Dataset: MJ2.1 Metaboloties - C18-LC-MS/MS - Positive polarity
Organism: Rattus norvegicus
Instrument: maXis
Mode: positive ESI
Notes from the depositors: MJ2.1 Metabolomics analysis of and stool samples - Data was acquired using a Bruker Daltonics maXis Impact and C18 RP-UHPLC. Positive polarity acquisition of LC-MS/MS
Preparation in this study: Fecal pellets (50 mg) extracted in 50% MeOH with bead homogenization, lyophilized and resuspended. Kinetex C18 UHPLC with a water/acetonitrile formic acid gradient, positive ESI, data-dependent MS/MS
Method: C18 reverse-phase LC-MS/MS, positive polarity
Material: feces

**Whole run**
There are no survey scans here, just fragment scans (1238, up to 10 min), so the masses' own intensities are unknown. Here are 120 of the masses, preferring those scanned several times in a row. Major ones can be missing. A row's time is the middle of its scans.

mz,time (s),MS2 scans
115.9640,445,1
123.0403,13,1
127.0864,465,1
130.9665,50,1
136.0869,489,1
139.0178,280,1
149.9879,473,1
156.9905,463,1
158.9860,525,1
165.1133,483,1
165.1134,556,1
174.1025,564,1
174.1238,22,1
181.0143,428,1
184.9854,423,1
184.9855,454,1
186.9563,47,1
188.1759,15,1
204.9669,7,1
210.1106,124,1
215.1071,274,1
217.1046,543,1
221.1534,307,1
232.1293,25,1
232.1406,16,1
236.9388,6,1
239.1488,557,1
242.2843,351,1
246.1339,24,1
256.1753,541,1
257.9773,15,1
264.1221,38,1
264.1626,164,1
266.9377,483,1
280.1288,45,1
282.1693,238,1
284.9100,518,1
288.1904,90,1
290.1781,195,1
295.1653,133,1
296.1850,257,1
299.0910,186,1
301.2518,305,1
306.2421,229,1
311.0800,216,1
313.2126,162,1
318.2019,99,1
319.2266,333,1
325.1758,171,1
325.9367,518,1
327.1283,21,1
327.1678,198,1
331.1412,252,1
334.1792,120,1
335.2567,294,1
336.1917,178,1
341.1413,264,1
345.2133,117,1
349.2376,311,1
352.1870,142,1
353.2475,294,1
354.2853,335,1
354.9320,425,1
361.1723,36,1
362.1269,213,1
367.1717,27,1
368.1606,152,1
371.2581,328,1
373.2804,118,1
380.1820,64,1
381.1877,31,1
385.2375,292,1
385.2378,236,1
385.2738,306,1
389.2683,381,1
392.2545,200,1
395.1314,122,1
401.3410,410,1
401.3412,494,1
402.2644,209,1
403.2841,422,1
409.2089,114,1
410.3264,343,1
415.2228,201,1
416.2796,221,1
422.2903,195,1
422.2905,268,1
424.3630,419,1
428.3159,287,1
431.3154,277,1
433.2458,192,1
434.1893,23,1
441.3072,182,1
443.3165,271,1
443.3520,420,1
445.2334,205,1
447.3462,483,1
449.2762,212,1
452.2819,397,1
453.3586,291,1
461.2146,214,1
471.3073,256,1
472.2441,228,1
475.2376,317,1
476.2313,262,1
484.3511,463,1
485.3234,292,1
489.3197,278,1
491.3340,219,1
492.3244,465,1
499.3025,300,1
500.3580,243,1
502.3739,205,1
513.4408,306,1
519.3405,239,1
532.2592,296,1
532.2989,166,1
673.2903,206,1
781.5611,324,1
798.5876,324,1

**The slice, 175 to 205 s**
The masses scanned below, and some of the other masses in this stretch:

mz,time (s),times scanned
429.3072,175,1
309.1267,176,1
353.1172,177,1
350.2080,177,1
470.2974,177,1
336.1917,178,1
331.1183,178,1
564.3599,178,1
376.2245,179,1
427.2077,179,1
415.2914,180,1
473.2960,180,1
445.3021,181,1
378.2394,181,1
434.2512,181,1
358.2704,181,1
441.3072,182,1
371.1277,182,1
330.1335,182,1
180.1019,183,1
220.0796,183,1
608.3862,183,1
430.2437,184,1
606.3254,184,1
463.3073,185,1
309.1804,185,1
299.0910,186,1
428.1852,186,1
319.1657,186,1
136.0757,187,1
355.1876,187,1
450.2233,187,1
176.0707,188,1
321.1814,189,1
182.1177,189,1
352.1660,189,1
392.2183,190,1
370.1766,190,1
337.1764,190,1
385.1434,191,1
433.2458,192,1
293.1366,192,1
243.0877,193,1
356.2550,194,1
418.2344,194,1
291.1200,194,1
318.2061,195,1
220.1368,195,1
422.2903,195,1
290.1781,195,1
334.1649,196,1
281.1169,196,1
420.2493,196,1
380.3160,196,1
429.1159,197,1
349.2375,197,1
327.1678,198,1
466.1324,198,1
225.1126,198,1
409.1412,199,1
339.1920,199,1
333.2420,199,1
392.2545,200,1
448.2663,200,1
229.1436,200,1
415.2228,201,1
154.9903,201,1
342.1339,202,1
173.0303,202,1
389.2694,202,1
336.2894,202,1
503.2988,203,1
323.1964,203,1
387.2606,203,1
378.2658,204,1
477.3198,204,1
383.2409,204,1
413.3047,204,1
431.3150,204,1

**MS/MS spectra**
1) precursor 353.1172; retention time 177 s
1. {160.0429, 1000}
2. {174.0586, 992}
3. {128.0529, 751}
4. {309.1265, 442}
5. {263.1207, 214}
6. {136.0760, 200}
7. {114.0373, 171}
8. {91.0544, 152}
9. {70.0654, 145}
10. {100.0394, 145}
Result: [M+H]+ of C16H20N2O5S; best candidate, uncertain: Benzylpenicilloic acid, CC1(C)SC(C(NC(=O)Cc2ccccc2)C(=O)O)NC1C(=O)O. Confidence 0.69. Class: Carboxylic acids and derivatives.
Peak assignments:
  309.1265 = C15H21N2O3S+ loss of CO2
  263.1207 = C14H19N2OS+ loss of C2H2O4
  174.0586 = C7H12NO2S+
  160.0429 = C6H10NO2S+
  136.0760 = C8H10NO+
  128.0529 = C6H10NS+
  114.0373 = C5H8NS+
  100.0394 = C4H6NO2+
  91.0544 = C7H7+
  70.0654 = C4H8N+
Structure candidates for C16H20N2O5S [M+H]+, most likely first:
  0.69 Benzylpenicilloic acid, CC1(C)SC(C(NC(=O)Cc2ccccc2)C(=O)O)NC1C(=O)O
  0.07 CC1(C)C(C(=O)O)N2C(=O)C(NC(=O)Cc3ccccc3)C2[SH]1O
  0.24 other

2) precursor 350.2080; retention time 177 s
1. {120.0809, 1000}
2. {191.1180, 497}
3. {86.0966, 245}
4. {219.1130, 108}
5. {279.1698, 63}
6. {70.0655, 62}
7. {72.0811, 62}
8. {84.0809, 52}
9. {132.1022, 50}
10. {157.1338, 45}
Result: Likely formula C18H27N3O4 ([M+H]+, ion C18H28N3O4+). Confidence 0.98.
Peak assignments:
  279.1698 = C15H23N2O3+ loss of C3H5NO
  219.1130 = C12H15N2O2+
  191.1180 = C11H15N2O+
  157.1338 = C8H17N2O+
  132.1022 = C6H14NO2+
  120.0809 = C8H10N+
  86.0966 = C5H12N+
  84.0809 = C5H10N+
  72.0811 = C4H10N+
  70.0655 = C4H8N+
Structure candidates for C18H27N3O4 [M+H]+, most likely first:
  0.16 Ala-Phe-Leu, CC(C)CC(NC(=O)C(Cc1ccccc1)NC(=O)C(C)N)C(=O)O
  0.12 Ala-Phe-Ile, CCC(C)C(NC(=O)C(Cc1ccccc1)NC(=O)C(C)N)C(=O)O
  0.72 other

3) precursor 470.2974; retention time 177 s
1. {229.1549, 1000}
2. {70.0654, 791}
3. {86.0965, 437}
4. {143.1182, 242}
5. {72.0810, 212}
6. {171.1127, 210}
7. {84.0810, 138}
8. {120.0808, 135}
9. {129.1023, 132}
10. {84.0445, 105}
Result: Likely formula C22H39N5O6 ([M+H]+, ion C22H40N5O6+). Confidence 0.95. Class: Polypeptides.
Peak assignments:
  229.1549 = C11H21N2O3+
  171.1127 = C8H15N2O2+
  143.1182 = C7H15N2O+
  129.1023 = C6H13N2O+
  120.0808 = C8H10N+
  86.0965 = C5H12N+
  84.0810 = C5H10N+
  84.0445 = C4H6NO+
  72.0810 = C4H10N+
  70.0654 = C4H8N+

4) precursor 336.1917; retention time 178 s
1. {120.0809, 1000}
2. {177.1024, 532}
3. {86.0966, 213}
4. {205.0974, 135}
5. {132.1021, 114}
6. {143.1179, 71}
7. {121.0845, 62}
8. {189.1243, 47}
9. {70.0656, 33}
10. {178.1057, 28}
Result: Likely formula C17H25N3O4 ([M+H]+, ion C17H26N3O4+). Confidence 1.00.
Peak assignments:
  205.0974 = C11H13N2O2+
  189.1243 = C8H17N2O3+
  177.1024 = C10H13N2O+
  143.1179 = C7H15N2O+
  132.1021 = C6H14NO2+
  120.0809 = C8H10N+
  86.0966 = C5H12N+
Structure candidates for C17H25N3O4 [M+H]+, most likely first:
  0.20 Gly-Phe-Leu, CC(C)CC(NC(=O)C(Cc1ccccc1)NC(=O)CN)C(=O)O
  0.06 Gly-Phe-Ile, CCC(C)C(NC(=O)C(Cc1ccccc1)NC(=O)CN)C(=O)O
  0.03 Phe-Gly-Leu, CC(C)CC(NC(=O)CNC(=O)C(N)Cc1ccccc1)C(=O)O
  0.71 other

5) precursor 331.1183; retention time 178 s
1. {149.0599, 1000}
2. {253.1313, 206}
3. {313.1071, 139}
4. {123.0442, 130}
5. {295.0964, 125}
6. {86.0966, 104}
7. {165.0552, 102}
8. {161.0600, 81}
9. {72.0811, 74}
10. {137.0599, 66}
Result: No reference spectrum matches. Candidate ion formulas, none certain: C10H25N2O6P2+, score 0.89. The first would be C10H24N2O6P2 as [M+H]+. Under C10H25N2O6P2+: peaks explained: 313.1071 C10H23N2O5P2+, 295.0964 C10H21N2O4P2+, 165.0552 C9H9O3+, 149.0599 C9H9O2+, 137.0599 C8H9O2+, 123.0442 C7H7O2+, 86.0966 C5H12N+, 72.0811 C4H10N+. Mass differences fit H2O to 313.1071, 2 H2O to 295.0964.

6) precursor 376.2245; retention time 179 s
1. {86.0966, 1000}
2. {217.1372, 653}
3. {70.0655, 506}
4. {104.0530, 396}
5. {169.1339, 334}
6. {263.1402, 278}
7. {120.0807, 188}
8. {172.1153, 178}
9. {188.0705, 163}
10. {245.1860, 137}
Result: Likely formula C20H29N3O4 ([M+H]+, ion C20H30N3O4+). Confidence 0.75.
Peak assignments:
  263.1402 = C14H19N2O3+
  245.1860 = C12H25N2O3+
  188.0705 = C11H10NO2+
  169.1339 = C9H17N2O+
  120.0807 = C8H10N+
  86.0966 = C5H12N+
  70.0655 = C4H8N+

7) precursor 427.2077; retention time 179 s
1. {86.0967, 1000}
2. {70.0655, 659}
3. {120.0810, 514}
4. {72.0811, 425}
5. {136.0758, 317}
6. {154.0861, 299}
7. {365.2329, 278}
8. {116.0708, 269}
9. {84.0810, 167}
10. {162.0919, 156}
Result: Likely formula C20H30N2O8 ([M+H]+, ion C20H31N2O8+). This scan alone may not settle the call. Confidence 0.77.
Peak assignments:
  162.0919 = C10H12NO+
  154.0861 = C8H12NO2+
  136.0758 = C8H10NO+
  120.0810 = C8H10N+
  116.0708 = C5H10NO2+
  86.0967 = C5H12N+
  84.0810 = C5H10N+
  72.0811 = C4H10N+
  70.0655 = C4H8N+
Structure candidates for C20H30N2O8 [M+H]+, most likely first:
  0.11 CC(C)C(NC(=O)C(Cc1ccccc1)NC1OC(CO)C(O)C(O)C1O)C(=O)O (in silico)
  0.89 other

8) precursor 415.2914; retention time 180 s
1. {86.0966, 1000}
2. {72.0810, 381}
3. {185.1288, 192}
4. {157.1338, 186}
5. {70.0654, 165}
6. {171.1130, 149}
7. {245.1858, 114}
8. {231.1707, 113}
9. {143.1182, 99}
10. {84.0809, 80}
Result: Likely formula C20H38N4O5 ([M+H]+, ion C20H39N4O5+). Confidence 0.94. Class: Polypeptides.
Peak assignments:
  245.1858 = C12H25N2O3+
  231.1707 = C11H23N2O3+
  185.1288 = C9H17N2O2+
  171.1130 = C8H15N2O2+
  157.1338 = C8H17N2O+
  143.1182 = C7H15N2O+
  86.0966 = C5H12N+
  84.0809 = C5H10N+
  72.0810 = C4H10N+
  70.0654 = C4H8N+
Structure candidates for C20H38N4O5 [M+H]+, most likely first:
  0.07 CCC(C)C(NC(=O)C(NC(=O)C(NC(=O)C(C)N)C(C)CC)C(C)C)C(=O)O (in silico)
  0.03 CCC(C)C(NC(=O)C(C)N)C(=O)NC(C(=O)NC(CC(C)C)C(=O)O)C(C)C (in silico)
  0.90 other

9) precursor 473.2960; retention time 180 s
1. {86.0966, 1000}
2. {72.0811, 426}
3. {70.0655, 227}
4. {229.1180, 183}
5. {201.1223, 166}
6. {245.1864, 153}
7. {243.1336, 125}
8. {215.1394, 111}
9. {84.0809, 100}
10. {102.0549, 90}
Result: Likely formula C22H40N4O7 ([M+H]+, ion C22H41N4O7+). Confidence 0.98.
Peak assignments:
  245.1864 = C12H25N2O3+
  243.1336 = C11H19N2O4+
  229.1180 = C10H17N2O4+
  215.1394 = C10H19N2O3+
  102.0549 = C4H8NO2+
  86.0966 = C5H12N+
  84.0809 = C5H10N+
  72.0811 = C4H10N+
  70.0655 = C4H8N+

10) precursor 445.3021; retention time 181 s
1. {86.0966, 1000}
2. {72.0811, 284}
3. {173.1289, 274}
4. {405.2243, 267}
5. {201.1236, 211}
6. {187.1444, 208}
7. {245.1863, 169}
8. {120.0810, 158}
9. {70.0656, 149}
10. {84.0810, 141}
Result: Likely formula C21H40N4O6 ([M+H]+, ion C21H41N4O6+). Confidence 0.97.
Peak assignments:
  245.1863 = C12H25N2O3+
  201.1236 = C9H17N2O3+
  187.1444 = C9H19N2O2+
  173.1289 = C8H17N2O2+
  120.0810 = C8H10N+
  86.0966 = C5H12N+
  84.0810 = C5H10N+
  72.0811 = C4H10N+
  70.0656 = C4H8N+

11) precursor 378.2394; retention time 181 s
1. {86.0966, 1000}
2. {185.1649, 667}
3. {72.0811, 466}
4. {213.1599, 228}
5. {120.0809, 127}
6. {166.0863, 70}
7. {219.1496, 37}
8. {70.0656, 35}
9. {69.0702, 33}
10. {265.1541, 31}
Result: Level 3: related to the [M+H]+ ion of Leucylvaline, CC(C)CC(N)C(=O)NC(C(=O)O)C(C)C, with +C9H9NO (+147.0684 Da). So [M+H]+ of C20H31N3O4. Treat the relationship as a lead only.
Peak assignments:
  265.1541 = C14H21N2O3+
  219.1496 = C13H19N2O+
  185.1649 = C10H21N2O+
  86.0966 = C5H12N+
  72.0811 = C4H10N+
  70.0656 = C4H8N+
  69.0702 = C5H9+

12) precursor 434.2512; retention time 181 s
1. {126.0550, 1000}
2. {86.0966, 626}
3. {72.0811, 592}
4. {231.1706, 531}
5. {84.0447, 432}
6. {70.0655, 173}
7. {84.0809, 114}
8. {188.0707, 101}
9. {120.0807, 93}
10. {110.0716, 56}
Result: Likely formula C19H35N3O8 ([M+H]+, ion C19H36N3O8+). Confidence 0.87.
Peak assignments:
  231.1706 = C11H23N2O3+
  188.0707 = C11H10NO2+
  126.0550 = C6H8NO2+
  120.0807 = C8H10N+
  110.0716 = C5H8N3+
  86.0966 = C5H12N+
  84.0809 = C5H10N+
  84.0447 = C4H6NO+
  72.0811 = C4H10N+
  70.0655 = C4H8N+

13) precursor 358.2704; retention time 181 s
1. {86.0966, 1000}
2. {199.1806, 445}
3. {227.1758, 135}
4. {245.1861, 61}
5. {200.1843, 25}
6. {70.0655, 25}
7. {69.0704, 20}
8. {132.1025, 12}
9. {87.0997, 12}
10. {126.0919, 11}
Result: Likely formula C18H35N3O4 ([M+H]+, ion C18H36N3O4+). Confidence 0.99.
Peak assignments:
  245.1861 = C12H25N2O3+
  227.1758 = C12H23N2O2+
  199.1806 = C11H23N2O+
  86.0966 = C5H12N+
Structure candidates for C18H35N3O4 [M+H]+, most likely first:
  0.15 Leu-leu-leu, CC(C)CC(N)C(=O)NC(CC(C)C)C(=O)NC(CC(C)C)C(=O)O
  0.04 Ile-Ile-Ile, CCC(C)C(N)C(=O)NC(C(=O)NC(C(=O)O)C(C)CC)C(C)CC
  0.81 other

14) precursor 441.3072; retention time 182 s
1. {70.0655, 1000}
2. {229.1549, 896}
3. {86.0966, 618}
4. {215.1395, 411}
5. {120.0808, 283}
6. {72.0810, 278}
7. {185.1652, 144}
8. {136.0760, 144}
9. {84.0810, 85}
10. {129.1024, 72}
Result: Likely formula C22H40N4O5 ([M+H]+, ion C22H41N4O5+). Confidence 0.97. Class: Polypeptides.
Peak assignments:
  229.1549 = C11H21N2O3+
  215.1395 = C10H19N2O3+
  185.1652 = C10H21N2O+
  136.0760 = C8H10NO+
  129.1024 = C6H13N2O+
  120.0808 = C8H10N+
  86.0966 = C5H12N+
  84.0810 = C5H10N+
  72.0810 = C4H10N+
  70.0655 = C4H8N+

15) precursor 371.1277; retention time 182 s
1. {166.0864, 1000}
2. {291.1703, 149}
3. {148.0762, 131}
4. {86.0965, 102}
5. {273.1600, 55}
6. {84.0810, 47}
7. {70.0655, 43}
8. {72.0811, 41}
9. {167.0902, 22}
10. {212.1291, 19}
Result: Ion formula probably C16H23N2O6S+. Another ion of the same compound would help confirm this. Confidence 0.65.
Peak assignments:
  291.1703 = C16H23N2O3+ loss of SO3
  273.1600 = C16H21N2O2+ loss of H2O4S
  166.0864 = C9H12NO2+
  148.0762 = C9H10NO+
  86.0965 = C5H12N+
  84.0810 = C5H10N+
  72.0811 = C4H10N+
  70.0655 = C4H8N+

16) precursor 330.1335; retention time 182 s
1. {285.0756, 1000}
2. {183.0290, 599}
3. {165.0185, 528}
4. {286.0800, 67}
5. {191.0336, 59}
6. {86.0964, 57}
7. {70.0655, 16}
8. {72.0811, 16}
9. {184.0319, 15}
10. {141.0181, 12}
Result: Composition C18H20NO5+; not identified further. Confidence 0.99.
Peak assignments:
  285.0756 = C16H13O5+ loss of C2H7N
  191.0336 = C10H7O4+
  183.0290 = C8H7O5+
  165.0185 = C8H5O4+
  86.0964 = C5H12N+

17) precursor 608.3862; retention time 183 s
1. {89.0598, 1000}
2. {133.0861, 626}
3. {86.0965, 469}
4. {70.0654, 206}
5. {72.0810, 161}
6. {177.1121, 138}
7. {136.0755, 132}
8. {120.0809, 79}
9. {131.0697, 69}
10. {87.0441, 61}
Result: Composition C26H58NO14+; not identified further. Confidence 1.00. Class: Organooxygen compounds.
Peak assignments:
  177.1121 = C8H17O4+
  133.0861 = C6H13O3+
  131.0697 = C6H11O3+
  89.0598 = C4H9O2+
  87.0441 = C4H7O2+

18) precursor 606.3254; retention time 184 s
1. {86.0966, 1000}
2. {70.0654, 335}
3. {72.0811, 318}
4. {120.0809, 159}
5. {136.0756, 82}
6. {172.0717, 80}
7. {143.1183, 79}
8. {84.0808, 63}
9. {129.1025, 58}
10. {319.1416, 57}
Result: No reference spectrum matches. Formula: undetermined. Fragments with one fitting formula: 172.0717 C6H10N3O3+, 143.1183 C7H15N2O+, 136.0756 C8H10NO+, 129.1025 C6H13N2O+, 120.0809 C8H10N+, 86.0966 C5H12N+, 84.0808 C5H10N+, 72.0811 C4H10N+, 70.0654 C4H8N+.

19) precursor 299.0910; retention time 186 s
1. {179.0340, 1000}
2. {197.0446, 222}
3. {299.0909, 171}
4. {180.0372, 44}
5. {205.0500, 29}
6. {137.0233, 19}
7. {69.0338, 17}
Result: Ion formula probably C17H15O5+. Confidence 0.51.
Peak assignments:
  299.0909 = C17H15O5+ precursor
  197.0446 = C9H9O5+
  179.0340 = C9H7O4+

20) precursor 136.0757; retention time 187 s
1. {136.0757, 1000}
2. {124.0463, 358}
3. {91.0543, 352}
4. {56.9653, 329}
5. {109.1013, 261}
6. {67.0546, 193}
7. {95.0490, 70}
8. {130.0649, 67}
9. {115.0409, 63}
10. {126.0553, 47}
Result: Composition C8H10NO+; not identified further.

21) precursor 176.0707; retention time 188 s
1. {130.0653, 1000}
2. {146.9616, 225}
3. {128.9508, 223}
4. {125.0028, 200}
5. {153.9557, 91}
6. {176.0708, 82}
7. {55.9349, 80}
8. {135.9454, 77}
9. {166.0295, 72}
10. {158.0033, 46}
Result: Indole-3-acetic acid, O=C(O)Cc1c[nH]c2ccccc12; C10H9NO2, [M+H]+. No standard was run. Confidence 0.90. Class: Indoles and derivatives.
Peak assignments:
  176.0708 = C10H10NO2+ precursor
  130.0653 = C9H8N+ indolylmethyl (quinolinium)
Structure candidates for C10H9NO2 [M+H]+, most likely first:
  0.90 Indole-3-acetic acid, O=C(O)Cc1c[nH]c2ccccc12
  0.10 other

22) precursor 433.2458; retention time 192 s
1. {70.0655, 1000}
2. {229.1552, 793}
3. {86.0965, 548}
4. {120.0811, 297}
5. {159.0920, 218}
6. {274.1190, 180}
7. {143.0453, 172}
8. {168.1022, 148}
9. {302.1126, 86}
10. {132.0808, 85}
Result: Likely formula C22H32N4O5 ([M+H]+, ion C22H33N4O5+). Confidence 0.94. Class: Polypeptides.
Peak assignments:
  302.1126 = C15H16N3O4+
  274.1190 = C14H16N3O3+
  229.1552 = C11H21N2O3+
  168.1022 = C9H14NO2+
  159.0920 = C10H11N2+
  143.0453 = C5H7N2O3+
  132.0808 = C9H10N+
  120.0811 = C8H10N+
  86.0965 = C5H12N+
  70.0655 = C4H8N+
Structure candidates for C22H32N4O5 [M+H]+, most likely first:
  0.09 CCC(C)C(NC(=O)C1CCCN1C(=O)C(Cc1ccccc1)NC(=O)CN)C(=O)O (in silico)
  0.04 CC(C)CC(NC(=O)C1CCCN1C(=O)C(Cc1ccccc1)NC(=O)CN)C(=O)O (in silico)
  0.87 other

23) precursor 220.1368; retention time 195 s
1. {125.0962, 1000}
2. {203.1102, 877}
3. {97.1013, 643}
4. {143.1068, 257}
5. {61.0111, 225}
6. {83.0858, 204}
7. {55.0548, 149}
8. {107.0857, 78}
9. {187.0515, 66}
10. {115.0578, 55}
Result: Composition C10H22NO2S+; not identified further. Confidence 0.96. Class: Lactones.
Peak assignments:
  203.1102 = C10H19O2S+ loss of NH3
  143.1068 = C8H15O2+ loss of C2H7NS
  125.0962 = C8H13O+
  115.0578 = C6H11S+
  107.0857 = C8H11+
  97.1013 = C7H13+
  83.0858 = C6H11+
  61.0111 = C2H5S+
  55.0548 = C4H7+

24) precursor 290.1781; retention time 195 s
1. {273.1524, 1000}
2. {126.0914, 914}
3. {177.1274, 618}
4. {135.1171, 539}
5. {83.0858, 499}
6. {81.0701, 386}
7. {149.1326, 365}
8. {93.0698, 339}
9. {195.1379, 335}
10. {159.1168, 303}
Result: Ion formula probably C14H28NO3S+. Confidence 0.71.
Peak assignments:
  273.1524 = C14H25O3S+ loss of NH3
  195.1379 = C12H19O2+
  177.1274 = C12H17O+
  159.1168 = C12H15+
  149.1326 = C11H17+
  135.1171 = C10H15+
  126.0914 = C7H12NO+
  93.0698 = C7H9+
  83.0858 = C6H11+
  81.0701 = C6H9+

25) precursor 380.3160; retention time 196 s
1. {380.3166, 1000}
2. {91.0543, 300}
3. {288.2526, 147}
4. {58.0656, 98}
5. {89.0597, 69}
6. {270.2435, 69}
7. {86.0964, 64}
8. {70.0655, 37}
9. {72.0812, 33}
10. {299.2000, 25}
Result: Composition C23H42NO3+; not identified further. Confidence 0.99.
Peak assignments:
  380.3166 = C23H42NO3+ precursor
  288.2526 = C16H34NO3+ loss of C7H8
  270.2435 = C16H32NO2+
  91.0543 = C7H7+
  86.0964 = C5H12N+
  72.0812 = C4H10N+
  70.0655 = C4H8N+
  58.0656 = C3H8N+

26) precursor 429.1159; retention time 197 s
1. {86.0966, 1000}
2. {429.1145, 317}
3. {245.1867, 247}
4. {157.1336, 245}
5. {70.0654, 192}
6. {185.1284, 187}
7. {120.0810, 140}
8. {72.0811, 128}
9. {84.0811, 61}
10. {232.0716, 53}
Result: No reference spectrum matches. Formula: undetermined. Fragments with one fitting formula: 157.1336 C8H17N2O+, 120.0810 C8H10N+, 86.0966 C5H12N+, 84.0811 C5H10N+, 72.0811 C4H10N+, 70.0654 C4H8N+.

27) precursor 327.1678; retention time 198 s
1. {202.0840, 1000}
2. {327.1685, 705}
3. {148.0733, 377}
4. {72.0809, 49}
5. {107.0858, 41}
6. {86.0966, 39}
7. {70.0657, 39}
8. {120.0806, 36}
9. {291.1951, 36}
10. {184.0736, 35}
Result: Ion formula probably C17H24N2NaO3+. Confidence 0.69.
Peak assignments:
  327.1685 = C17H24N2NaO3+ precursor
  202.0840 = C10H13NNaO2+
  148.0733 = C7H11NNaO+
  107.0858 = C8H11+
  72.0809 = C4H10N+

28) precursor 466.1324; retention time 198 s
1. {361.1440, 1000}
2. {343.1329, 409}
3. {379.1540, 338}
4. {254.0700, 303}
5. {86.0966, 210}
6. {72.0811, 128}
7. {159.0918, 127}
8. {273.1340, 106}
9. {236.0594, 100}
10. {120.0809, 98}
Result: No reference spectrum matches. Formula: undetermined. Fragments with one fitting formula: 159.0918 C10H11N2+, 120.0809 C8H10N+, 86.0966 C5H12N+, 72.0811 C4H10N+.

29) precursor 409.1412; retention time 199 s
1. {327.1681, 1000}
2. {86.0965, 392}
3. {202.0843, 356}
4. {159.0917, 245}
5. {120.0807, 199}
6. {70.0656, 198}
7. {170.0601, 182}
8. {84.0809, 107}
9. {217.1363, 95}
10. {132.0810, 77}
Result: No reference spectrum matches. Formula: undetermined. Fragments with one fitting formula: 159.0917 C10H11N2+, 132.0810 C9H10N+, 120.0807 C8H10N+, 86.0965 C5H12N+, 84.0809 C5H10N+, 70.0656 C4H8N+.

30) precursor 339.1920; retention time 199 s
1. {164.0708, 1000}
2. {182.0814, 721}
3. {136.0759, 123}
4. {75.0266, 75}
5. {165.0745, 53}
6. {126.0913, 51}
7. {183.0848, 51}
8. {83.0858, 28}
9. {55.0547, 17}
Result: Ion formula probably C20H28NaO3+. Another ion of the same compound would help confirm this. Some main peaks are unassigned, so the spectrum may be mixed.

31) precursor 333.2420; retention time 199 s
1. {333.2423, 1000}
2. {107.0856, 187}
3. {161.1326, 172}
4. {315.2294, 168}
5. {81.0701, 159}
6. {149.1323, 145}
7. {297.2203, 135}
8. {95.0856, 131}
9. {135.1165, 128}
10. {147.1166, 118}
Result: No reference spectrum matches. Formula: undetermined. Mass differences fit 2 H2O to 297.2203. Fragments with one fitting formula: 161.1326 C12H17+, 149.1323 C11H17+, 147.1166 C11H15+, 135.1165 C10H15+, 107.0856 C8H11+, 95.0856 C7H11+, 81.0701 C6H9+.

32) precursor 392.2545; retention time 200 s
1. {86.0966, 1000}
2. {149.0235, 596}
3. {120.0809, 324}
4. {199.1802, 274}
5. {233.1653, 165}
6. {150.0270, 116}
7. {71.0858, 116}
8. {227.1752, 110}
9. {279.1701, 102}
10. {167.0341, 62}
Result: Tentatively Leu-Leu-Phe, CC(C)CC(N)C(=O)NC(CC(C)C)C(=O)NC(Cc1ccccc1)C(=O)O or a related isomer (C21H33N3O4, [M+H]+). Confidence 0.52. Class: Polypeptides.
Peak assignments:
  279.1701 = C15H23N2O3+
  233.1653 = C14H21N2O+
  227.1752 = C12H23N2O2+
  199.1802 = C11H23N2O+
  167.0341 = C8H7O4+
  149.0235 = C8H5O3+
  120.0809 = C8H10N+
  86.0966 = C5H12N+
  71.0858 = C5H11+
Structure candidates for C21H33N3O4 [M+H]+, most likely first:
  0.23 Leu-Leu-Phe, CC(C)CC(N)C(=O)NC(CC(C)C)C(=O)NC(Cc1ccccc1)C(=O)O
  0.10 Leu-Ile-Phe, CCC(C)C(NC(=O)C(N)CC(C)C)C(=O)NC(Cc1ccccc1)C(=O)O
  0.06 Ile-Leu-Phe, CCC(C)C(N)C(=O)NC(CC(C)C)C(=O)NC(Cc1ccccc1)C(=O)O
  0.06 Ile-Ile-Phe, CCC(C)C(N)C(=O)NC(C(=O)NC(Cc1ccccc1)C(=O)O)C(C)CC
  0.55 other

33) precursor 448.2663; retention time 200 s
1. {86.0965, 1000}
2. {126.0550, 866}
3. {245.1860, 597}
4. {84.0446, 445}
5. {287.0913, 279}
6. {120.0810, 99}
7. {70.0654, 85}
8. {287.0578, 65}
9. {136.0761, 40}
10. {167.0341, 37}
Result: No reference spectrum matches. Formula: undetermined. Mass differences fit C8H13NO5 to 245.1860. Fragments with one fitting formula: 126.0550 C6H8NO2+, 120.0810 C8H10N+, 86.0965 C5H12N+, 84.0446 C4H6NO+, 70.0654 C4H8N+.

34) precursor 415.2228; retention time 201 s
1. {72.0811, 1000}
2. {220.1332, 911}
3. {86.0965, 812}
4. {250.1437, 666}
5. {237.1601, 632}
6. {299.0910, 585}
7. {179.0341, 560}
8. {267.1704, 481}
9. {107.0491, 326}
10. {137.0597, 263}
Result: Likely formula C23H30N2O5 ([M+H]+, ion C23H31N2O5+). Confidence 0.94. Class: Phenols.
Peak assignments:
  299.0910 = C17H15O5+
  267.1704 = C14H23N2O3+
  250.1437 = C14H20NO3+
  237.1601 = C13H21N2O2+
  220.1332 = C13H18NO2+
  179.0341 = C9H7O4+
  137.0597 = C8H9O2+
  107.0491 = C7H7O+
  86.0965 = C5H12N+
  72.0811 = C4H10N+
Structure candidates for C23H30N2O5 [M+H]+, most likely first:
  0.21 COc1cc(CCC(=O)NCCCCNC(=O)CCc2ccc(O)cc2)ccc1O (in silico)
  0.79 other

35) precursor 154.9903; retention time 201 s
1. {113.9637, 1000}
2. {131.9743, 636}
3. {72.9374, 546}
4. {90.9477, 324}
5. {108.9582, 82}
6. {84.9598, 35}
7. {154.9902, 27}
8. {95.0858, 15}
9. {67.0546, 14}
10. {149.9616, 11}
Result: Reads as inorganic or metal-containing ion. Confidence 0.80.

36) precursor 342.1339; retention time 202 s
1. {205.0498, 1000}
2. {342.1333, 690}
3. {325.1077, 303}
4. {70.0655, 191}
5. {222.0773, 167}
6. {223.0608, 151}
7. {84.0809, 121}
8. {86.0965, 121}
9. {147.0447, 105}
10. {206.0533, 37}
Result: [M+H]+ of C19H19NO5, probably O=C1CC(c2ccc(O)cc2)Oc2cc(O)c(C3CCCN3)c(O)c21. Confidence 0.73. Class: Flavonoids.
Peak assignments:
  342.1333 = C19H20NO5+ precursor
  325.1077 = C19H17O5+ loss of NH3
  223.0608 = C11H11O5+
  205.0498 = C11H9O4+
  147.0447 = C9H7O2+
  86.0965 = C5H12N+
  84.0809 = C5H10N+
  70.0655 = C4H8N+ pyrrolinium (proline/pyrrolidine immonium)
Structure candidates for C19H19NO5 [M+H]+, most likely first:
  0.73 O=C1CC(c2ccc(O)cc2)Oc2cc(O)c(C3CCCN3)c(O)c21
  0.27 other

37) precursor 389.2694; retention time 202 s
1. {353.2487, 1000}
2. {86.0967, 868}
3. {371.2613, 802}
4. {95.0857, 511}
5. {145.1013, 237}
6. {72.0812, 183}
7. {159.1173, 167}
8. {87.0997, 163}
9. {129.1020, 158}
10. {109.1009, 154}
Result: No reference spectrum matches. Formula: undetermined. Mass differences fit 2 H2O to 353.2487. Fragments with one fitting formula: 159.1173 C12H15+, 145.1013 C11H13+, 109.1009 C8H13+, 95.0857 C7H11+, 86.0967 C5H12N+, 72.0812 C4H10N+.

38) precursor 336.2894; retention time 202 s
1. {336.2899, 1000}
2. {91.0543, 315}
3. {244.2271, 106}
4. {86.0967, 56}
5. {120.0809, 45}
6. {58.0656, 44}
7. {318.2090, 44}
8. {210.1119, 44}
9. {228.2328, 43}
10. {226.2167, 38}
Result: Likely formula C21H38NO2 ([M]+, ion C21H38NO2+). Confidence 0.89. Class: Benzene and substituted derivatives.
Peak assignments:
  336.2899 = C21H38NO2+ precursor
  244.2271 = C14H30NO2+ loss of C7H8
  228.2328 = C14H30NO+
  226.2167 = C14H28NO+
  120.0809 = C8H10N+
  91.0543 = C7H7+
  86.0967 = C5H12N+
  58.0656 = C3H8N+
Structure candidates for C21H38NO2 [M]+, most likely first:
  0.19 C[N+](C)(CCCCCCCCCCC(O)CO)Cc1ccccc1 (in silico)
  0.81 other

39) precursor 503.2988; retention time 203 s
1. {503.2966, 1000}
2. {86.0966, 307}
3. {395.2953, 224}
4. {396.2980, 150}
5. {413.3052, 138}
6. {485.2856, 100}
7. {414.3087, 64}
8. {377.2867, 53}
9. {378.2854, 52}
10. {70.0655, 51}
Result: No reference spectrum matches. Formula: undetermined. Fragments with one fitting formula: 86.0966 C5H12N+, 70.0655 C4H8N+.

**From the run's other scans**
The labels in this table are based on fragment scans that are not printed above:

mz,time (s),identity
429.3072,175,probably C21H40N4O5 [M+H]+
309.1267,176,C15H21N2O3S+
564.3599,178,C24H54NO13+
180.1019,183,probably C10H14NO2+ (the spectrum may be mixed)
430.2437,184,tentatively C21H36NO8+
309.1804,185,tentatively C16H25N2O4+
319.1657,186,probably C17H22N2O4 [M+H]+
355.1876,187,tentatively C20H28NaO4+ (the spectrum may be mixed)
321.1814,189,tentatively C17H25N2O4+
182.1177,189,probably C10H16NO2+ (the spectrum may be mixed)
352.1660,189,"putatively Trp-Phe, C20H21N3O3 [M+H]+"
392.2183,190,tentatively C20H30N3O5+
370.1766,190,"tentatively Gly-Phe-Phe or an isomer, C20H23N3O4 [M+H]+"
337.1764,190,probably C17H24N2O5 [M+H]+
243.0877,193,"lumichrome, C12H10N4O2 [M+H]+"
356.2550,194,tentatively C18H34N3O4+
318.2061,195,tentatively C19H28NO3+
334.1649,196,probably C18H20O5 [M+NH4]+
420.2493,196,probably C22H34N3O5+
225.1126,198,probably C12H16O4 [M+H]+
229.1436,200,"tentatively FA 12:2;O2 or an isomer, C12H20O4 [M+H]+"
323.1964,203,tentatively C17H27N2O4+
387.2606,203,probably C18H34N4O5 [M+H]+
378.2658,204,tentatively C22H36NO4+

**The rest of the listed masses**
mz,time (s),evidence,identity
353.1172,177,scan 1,"tentatively Benzylpenicilloic acid, C16H20N2O5S [M+H]+"
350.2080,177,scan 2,probably C18H27N3O4 [M+H]+
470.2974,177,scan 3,probably C22H39N5O6 [M+H]+
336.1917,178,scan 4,probably C17H25N3O4 [M+H]+
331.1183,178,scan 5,unassigned
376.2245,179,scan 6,probably C20H29N3O4 [M+H]+
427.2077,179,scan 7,probably C20H30N2O8 [M+H]+
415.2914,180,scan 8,probably C20H38N4O5 [M+H]+
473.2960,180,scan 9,probably C22H40N4O7 [M+H]+
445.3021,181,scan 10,probably C21H40N4O6 [M+H]+
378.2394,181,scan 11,probably C20H31N3O4 [M+H]+
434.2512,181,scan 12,probably C19H35N3O8 [M+H]+
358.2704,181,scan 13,probably C18H35N3O4 [M+H]+
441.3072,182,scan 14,probably C22H40N4O5 [M+H]+
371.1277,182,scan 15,tentatively C16H23N2O6S+
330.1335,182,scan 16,C18H20NO5+
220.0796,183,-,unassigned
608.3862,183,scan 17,C26H58NO14+
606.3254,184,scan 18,unassigned
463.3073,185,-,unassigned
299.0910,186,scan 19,tentatively C17H15O5+
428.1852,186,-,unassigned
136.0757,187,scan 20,probably C8H10NO+
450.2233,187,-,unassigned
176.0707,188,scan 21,"Indole-3-acetic acid, C10H9NO2 [M+H]+"
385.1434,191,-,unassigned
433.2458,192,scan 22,probably C22H32N4O5 [M+H]+
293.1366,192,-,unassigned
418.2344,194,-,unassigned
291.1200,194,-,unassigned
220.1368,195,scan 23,C10H22NO2S+
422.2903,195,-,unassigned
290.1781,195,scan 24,tentatively C14H28NO3S+
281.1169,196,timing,probably [M+H-2H2O]+ of the molecule that gives 334.1649 (C18H20O5)
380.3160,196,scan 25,C23H42NO3+
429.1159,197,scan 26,unassigned
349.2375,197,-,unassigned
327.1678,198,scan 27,tentatively C17H24N2NaO3+
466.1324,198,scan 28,unassigned
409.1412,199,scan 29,unassigned
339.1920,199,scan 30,tentatively C20H28NaO3+ (the spectrum may be mixed)
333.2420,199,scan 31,unassigned
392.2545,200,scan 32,"tentatively Leu-Leu-Phe or an isomer, C21H33N3O4 [M+H]+"
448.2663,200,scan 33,unassigned
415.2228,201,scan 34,probably C23H30N2O5 [M+H]+
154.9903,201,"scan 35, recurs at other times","probably an inorganic or metal-containing ion (perhaps background, or a peak's tail)"
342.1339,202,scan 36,"likely O=C1CC(c2ccc(O)cc2)Oc2cc(O)c(C3CCCN3)c(O)c21, C19H19NO5 [M+H]+"
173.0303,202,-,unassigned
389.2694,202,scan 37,unassigned
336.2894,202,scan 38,probably C21H38NO2 [M]+
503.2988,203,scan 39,unassigned
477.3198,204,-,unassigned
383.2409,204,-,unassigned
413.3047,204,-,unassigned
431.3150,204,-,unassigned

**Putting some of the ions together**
- At 196 s, 2 masses probably come from one molecule, C18H20O5: 334.1649 [M+NH4]+ and 281.1169 [M+H-2H2O]+.